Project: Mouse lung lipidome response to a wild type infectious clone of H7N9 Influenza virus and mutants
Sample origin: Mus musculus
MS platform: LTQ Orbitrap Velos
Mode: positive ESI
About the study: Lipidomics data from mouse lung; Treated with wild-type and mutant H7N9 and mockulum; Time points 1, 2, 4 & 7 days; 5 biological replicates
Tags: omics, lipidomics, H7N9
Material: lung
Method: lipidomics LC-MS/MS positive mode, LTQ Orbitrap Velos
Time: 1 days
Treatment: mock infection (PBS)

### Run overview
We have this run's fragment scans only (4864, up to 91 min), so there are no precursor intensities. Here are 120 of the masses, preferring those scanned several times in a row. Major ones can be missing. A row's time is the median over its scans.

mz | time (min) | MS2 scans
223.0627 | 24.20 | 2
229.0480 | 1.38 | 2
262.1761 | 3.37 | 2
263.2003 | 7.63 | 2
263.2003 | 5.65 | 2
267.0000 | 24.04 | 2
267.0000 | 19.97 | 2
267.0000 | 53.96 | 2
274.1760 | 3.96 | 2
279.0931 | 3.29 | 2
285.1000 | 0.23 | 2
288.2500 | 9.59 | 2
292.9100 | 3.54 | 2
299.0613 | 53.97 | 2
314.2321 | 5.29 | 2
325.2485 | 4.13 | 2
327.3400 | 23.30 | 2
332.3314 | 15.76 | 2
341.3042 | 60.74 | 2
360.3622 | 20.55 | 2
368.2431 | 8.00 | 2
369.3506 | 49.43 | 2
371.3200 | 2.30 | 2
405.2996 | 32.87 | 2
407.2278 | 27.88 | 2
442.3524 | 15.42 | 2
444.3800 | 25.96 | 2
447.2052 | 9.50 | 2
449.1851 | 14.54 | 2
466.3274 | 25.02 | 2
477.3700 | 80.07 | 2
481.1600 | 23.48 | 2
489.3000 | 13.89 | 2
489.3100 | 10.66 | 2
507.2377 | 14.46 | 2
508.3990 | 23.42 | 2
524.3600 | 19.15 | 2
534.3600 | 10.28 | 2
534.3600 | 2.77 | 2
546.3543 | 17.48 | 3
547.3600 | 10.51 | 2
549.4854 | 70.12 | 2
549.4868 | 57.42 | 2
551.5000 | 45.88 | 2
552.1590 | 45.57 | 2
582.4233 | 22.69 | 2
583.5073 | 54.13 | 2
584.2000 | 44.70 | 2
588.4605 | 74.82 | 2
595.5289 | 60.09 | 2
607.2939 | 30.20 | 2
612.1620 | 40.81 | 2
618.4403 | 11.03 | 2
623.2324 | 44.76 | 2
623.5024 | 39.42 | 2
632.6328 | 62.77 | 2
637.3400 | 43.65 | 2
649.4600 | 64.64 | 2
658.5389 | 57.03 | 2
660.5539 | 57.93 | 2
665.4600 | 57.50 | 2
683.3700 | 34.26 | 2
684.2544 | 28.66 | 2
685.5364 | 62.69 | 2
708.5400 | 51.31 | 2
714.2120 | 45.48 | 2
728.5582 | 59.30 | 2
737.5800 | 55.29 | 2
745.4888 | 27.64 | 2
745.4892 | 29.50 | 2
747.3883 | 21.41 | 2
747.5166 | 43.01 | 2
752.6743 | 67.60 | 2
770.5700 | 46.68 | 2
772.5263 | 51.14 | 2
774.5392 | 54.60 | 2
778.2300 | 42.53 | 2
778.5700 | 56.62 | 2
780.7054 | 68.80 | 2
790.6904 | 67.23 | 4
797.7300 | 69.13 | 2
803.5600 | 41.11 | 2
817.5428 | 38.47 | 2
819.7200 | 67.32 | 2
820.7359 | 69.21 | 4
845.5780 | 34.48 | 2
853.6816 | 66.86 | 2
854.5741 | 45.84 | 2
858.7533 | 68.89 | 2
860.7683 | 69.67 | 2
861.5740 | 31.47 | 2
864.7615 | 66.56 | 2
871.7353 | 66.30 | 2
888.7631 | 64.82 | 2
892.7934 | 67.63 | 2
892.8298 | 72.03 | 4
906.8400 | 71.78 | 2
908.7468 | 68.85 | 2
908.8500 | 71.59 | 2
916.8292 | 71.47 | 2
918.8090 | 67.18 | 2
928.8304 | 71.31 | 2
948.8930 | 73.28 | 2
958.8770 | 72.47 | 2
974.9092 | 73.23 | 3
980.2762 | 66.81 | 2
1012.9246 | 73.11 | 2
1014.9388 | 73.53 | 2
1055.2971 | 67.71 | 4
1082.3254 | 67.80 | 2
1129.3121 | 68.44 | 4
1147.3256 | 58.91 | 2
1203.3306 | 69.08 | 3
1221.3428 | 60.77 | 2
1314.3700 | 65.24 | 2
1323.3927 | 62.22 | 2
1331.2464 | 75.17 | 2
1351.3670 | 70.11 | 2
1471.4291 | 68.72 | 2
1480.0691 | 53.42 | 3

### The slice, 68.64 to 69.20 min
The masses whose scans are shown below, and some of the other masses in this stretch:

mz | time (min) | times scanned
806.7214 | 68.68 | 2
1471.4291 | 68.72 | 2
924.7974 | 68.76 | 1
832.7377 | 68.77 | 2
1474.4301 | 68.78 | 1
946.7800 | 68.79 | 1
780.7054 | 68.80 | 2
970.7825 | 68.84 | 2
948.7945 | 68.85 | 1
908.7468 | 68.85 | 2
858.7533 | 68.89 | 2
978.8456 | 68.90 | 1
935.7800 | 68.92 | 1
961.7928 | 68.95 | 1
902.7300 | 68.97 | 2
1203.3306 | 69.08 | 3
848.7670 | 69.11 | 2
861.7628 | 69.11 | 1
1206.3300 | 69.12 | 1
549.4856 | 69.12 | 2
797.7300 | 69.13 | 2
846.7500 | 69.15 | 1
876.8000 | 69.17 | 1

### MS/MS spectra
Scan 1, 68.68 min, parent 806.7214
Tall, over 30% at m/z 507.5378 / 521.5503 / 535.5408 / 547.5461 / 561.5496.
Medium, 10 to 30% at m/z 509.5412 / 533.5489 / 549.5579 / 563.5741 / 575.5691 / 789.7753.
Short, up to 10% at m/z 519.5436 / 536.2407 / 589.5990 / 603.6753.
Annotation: Ion formula probably C50H96NO6+.

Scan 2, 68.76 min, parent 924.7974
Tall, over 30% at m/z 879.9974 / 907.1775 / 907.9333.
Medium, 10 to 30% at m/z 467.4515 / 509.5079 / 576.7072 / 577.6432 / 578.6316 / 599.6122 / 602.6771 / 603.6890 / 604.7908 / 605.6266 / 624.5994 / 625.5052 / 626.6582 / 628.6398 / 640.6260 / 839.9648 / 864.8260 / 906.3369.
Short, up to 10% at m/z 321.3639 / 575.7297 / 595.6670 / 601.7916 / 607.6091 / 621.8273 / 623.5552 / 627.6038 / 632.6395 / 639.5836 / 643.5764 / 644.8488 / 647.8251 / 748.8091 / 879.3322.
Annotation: Ion formula probably C59H106NO6+.

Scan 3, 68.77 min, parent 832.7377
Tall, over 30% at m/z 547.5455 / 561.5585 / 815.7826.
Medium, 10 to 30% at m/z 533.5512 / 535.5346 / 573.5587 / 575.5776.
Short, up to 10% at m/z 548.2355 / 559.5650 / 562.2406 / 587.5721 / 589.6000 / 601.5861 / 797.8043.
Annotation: Ion formula probably C52H98NO6+. Confidence 0.73.
Peak assignments:
- 575.5776 C39H75O2+
- 573.5587 C39H73O2+
- 561.5585 C38H73O2+
- 547.5455 C37H71O2+

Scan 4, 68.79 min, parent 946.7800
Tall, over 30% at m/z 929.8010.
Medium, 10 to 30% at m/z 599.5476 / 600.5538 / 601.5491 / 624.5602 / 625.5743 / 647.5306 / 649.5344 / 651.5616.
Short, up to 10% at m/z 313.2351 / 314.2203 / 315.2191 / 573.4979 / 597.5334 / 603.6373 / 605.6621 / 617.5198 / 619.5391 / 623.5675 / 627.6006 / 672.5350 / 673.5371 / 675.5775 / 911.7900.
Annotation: Ion formula probably C61H104NO6+. This scan alone may not settle the call.

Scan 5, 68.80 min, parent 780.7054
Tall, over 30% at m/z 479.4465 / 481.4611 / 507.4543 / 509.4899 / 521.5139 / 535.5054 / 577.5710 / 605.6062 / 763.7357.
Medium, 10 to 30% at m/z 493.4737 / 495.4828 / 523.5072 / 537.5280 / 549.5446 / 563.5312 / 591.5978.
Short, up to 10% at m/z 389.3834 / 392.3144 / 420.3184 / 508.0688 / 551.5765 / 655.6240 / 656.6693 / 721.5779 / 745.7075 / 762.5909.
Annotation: Composition C48H94NO6+; not identified further. This scan alone may not settle the call.

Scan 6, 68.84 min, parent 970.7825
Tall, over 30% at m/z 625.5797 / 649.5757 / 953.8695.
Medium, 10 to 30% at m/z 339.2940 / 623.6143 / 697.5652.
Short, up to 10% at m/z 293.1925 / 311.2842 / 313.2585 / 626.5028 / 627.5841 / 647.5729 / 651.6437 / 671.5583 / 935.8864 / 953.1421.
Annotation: Ion formula probably C63H104NO6+. This scan alone may not settle the call. Confidence 0.87.
Peak assignments:
- 697.5652 C44H75NO5+•
- 671.5583 C43H75O5+
- 649.5757 C41H77O5+
- 625.5797 C42H75NO2+•
- 623.6143 C44H79O+

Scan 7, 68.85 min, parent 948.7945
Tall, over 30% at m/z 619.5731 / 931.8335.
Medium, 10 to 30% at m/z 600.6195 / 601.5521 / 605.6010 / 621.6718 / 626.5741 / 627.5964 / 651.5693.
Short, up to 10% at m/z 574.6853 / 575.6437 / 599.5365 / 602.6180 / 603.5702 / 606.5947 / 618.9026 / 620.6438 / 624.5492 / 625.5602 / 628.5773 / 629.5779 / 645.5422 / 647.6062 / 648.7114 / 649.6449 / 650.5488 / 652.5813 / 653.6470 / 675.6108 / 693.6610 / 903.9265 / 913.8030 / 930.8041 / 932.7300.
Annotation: Ion formula probably C61H106NO6+. This scan alone may not settle the call.

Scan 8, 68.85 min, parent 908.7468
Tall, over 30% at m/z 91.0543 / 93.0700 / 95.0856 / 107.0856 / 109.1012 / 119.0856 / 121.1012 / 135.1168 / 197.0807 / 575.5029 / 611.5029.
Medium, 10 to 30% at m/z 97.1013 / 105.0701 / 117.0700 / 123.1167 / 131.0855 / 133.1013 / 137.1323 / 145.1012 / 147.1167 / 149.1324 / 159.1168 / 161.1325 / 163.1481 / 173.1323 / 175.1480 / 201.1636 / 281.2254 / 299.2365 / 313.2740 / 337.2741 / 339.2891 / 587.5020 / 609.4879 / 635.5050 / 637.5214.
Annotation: Fragments with one fitting formula: 173.1323 C13H17+, 163.1481 C12H19+, 161.1325 C12H17+, 159.1168 C12H15+, 149.1324 C11H17+, 147.1167 C11H15+, 145.1012 C11H13+, 137.1323 C10H17+, 135.1168 C10H15+, 133.1013 C10H13+, 131.0855 C10H11+, 123.1167 C9H15+, 121.1012 C9H13+, 119.0856 C9H11+, 117.0700 C9H9+, 109.1012 C8H13+, 107.0856 C8H11+, 105.0701 C8H9+, 97.1013 C7H13+, 95.0856 C7H11+, 93.0700 C7H9+, 91.0543 C7H7+. Possible markers: 91.0543 (benzyl or tropylium).

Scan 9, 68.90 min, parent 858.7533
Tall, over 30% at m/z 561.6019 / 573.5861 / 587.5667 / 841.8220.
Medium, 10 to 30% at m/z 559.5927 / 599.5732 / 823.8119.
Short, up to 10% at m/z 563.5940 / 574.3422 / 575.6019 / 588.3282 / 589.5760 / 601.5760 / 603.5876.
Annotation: Ion formula probably C54H100NO6+.

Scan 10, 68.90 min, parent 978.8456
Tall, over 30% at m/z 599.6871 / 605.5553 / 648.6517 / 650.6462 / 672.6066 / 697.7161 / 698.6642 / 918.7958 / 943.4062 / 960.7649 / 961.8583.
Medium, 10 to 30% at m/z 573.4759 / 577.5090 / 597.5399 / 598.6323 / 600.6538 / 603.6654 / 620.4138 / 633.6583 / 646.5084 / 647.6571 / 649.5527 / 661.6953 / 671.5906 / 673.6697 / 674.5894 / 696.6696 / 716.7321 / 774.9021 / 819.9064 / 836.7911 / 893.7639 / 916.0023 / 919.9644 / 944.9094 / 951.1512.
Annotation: Ion formula probably C63H112NO6+.

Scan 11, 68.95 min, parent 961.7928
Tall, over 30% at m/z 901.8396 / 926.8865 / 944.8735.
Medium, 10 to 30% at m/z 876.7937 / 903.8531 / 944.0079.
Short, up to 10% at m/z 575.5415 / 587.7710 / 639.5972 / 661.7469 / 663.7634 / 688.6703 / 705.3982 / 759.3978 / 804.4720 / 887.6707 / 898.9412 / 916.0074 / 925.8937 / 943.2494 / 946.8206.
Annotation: Ion formula probably C54H110N2O9P+. Much of the strong signal is not assigned to this ion.

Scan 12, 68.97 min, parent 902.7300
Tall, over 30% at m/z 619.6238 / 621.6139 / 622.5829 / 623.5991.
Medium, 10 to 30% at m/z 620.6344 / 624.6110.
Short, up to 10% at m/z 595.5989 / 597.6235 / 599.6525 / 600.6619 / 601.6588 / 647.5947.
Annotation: Ion formula probably C57H98NaO6+. The selected precursor is its M+1 isotope peak.

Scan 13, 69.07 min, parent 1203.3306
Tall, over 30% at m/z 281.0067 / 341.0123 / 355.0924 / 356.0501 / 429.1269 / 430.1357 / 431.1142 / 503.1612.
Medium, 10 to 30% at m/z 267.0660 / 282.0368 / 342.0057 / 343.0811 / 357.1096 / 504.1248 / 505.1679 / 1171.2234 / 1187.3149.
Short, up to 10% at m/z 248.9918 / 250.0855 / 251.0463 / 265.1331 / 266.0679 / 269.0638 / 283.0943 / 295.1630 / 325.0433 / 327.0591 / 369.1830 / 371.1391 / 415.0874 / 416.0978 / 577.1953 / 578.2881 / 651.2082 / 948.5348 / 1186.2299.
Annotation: Likely siloxane background ion. This scan alone may not settle the call. Confidence 0.93.

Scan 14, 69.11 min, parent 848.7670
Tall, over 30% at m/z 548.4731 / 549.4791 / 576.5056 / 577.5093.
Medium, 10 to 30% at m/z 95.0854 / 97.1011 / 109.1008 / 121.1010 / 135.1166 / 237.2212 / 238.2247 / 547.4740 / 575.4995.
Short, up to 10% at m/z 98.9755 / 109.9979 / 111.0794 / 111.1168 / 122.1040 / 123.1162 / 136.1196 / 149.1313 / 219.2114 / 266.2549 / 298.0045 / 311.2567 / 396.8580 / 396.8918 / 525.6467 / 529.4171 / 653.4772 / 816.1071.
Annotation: Composition C53H102NO6+; not identified further.

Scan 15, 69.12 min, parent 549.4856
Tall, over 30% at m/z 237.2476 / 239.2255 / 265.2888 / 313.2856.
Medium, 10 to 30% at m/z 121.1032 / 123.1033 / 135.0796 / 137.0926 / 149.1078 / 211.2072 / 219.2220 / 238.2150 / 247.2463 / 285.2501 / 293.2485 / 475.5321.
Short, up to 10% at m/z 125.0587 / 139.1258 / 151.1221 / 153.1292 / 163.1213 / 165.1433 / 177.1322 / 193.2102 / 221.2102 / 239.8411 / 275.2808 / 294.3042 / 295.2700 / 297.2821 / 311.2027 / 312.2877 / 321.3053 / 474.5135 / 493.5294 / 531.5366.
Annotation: Composition C35H65O4+; not identified further. This scan alone may not settle the call.

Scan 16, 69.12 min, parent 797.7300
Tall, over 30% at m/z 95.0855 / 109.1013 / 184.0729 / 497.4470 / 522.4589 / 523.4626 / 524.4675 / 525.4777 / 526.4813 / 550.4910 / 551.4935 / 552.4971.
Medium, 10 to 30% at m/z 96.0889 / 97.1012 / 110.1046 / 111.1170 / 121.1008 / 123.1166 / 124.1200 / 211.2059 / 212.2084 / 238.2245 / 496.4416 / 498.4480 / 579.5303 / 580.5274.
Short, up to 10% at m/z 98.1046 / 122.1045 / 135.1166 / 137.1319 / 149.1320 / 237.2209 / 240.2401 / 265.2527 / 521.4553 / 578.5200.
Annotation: Fragments with one fitting formula: 149.1320 C11H17+, 137.1319 C10H17+, 135.1166 C10H15+, 123.1166 C9H15+, 121.1008 C9H13+, 111.1170 C8H15+, 109.1013 C8H13+, 97.1012 C7H13+, 95.0855 C7H11+.

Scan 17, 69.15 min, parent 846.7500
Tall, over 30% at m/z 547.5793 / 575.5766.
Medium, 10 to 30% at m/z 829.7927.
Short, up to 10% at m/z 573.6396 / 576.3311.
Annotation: Ion formula probably C53H100NO6+.
Peak assignments:
- 575.5766 C39H75O2+
- 547.5793 C38H75O+

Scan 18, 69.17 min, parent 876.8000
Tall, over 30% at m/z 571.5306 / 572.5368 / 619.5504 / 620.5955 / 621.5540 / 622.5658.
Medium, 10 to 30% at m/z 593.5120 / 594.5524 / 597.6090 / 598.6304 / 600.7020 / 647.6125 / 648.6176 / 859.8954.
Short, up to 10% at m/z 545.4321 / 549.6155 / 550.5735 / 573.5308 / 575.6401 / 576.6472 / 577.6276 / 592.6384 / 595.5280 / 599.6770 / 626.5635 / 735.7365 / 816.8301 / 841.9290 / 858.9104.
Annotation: Ion formula probably C55H106NO6+. Confidence 0.76.
Peak assignments:
- 735.7365 C52H95O+
- 620.5955 C40H78NO3+
- 619.5504 C39H73NO4+•
- 598.6304 C42H80N+
- 595.5280 C37H71O5+
- 593.5120 C37H69O5+
- 592.6384 C40H82NO+
- 577.6276 C40H81O+
- 571.5306 C35H71O5+

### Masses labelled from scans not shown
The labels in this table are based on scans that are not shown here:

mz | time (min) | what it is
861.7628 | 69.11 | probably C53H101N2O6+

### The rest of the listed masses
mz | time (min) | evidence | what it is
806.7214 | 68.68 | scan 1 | tentatively C50H96NO6+
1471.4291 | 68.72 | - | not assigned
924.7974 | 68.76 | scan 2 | tentatively C59H106NO6+
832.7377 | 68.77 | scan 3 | tentatively C52H98NO6+
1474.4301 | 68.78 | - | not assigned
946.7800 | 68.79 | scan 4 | tentatively C61H104NO6+
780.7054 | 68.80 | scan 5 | probably C48H94NO6+
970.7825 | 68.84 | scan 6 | tentatively C63H104NO6+
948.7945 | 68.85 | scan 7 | tentatively C61H106NO6+
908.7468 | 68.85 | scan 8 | not assigned
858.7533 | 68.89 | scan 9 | tentatively C54H100NO6+
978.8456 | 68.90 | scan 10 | tentatively C63H112NO6+
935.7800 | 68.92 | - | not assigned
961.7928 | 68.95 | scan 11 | tentatively C54H110N2O9P+ (the spectrum may be mixed)
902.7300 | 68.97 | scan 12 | perhaps an isotope peak of C57H98NaO6+
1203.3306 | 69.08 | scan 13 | probably a siloxane background ion
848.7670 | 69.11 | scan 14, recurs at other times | probably C53H102NO6+ (perhaps background, or a peak's tail)
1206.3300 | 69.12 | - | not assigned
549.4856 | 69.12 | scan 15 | probably C35H65O4+
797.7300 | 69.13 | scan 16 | not assigned
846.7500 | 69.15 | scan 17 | tentatively C53H100NO6+
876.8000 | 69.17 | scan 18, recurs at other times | tentatively C55H106NO6+ (perhaps background, or a peak's tail)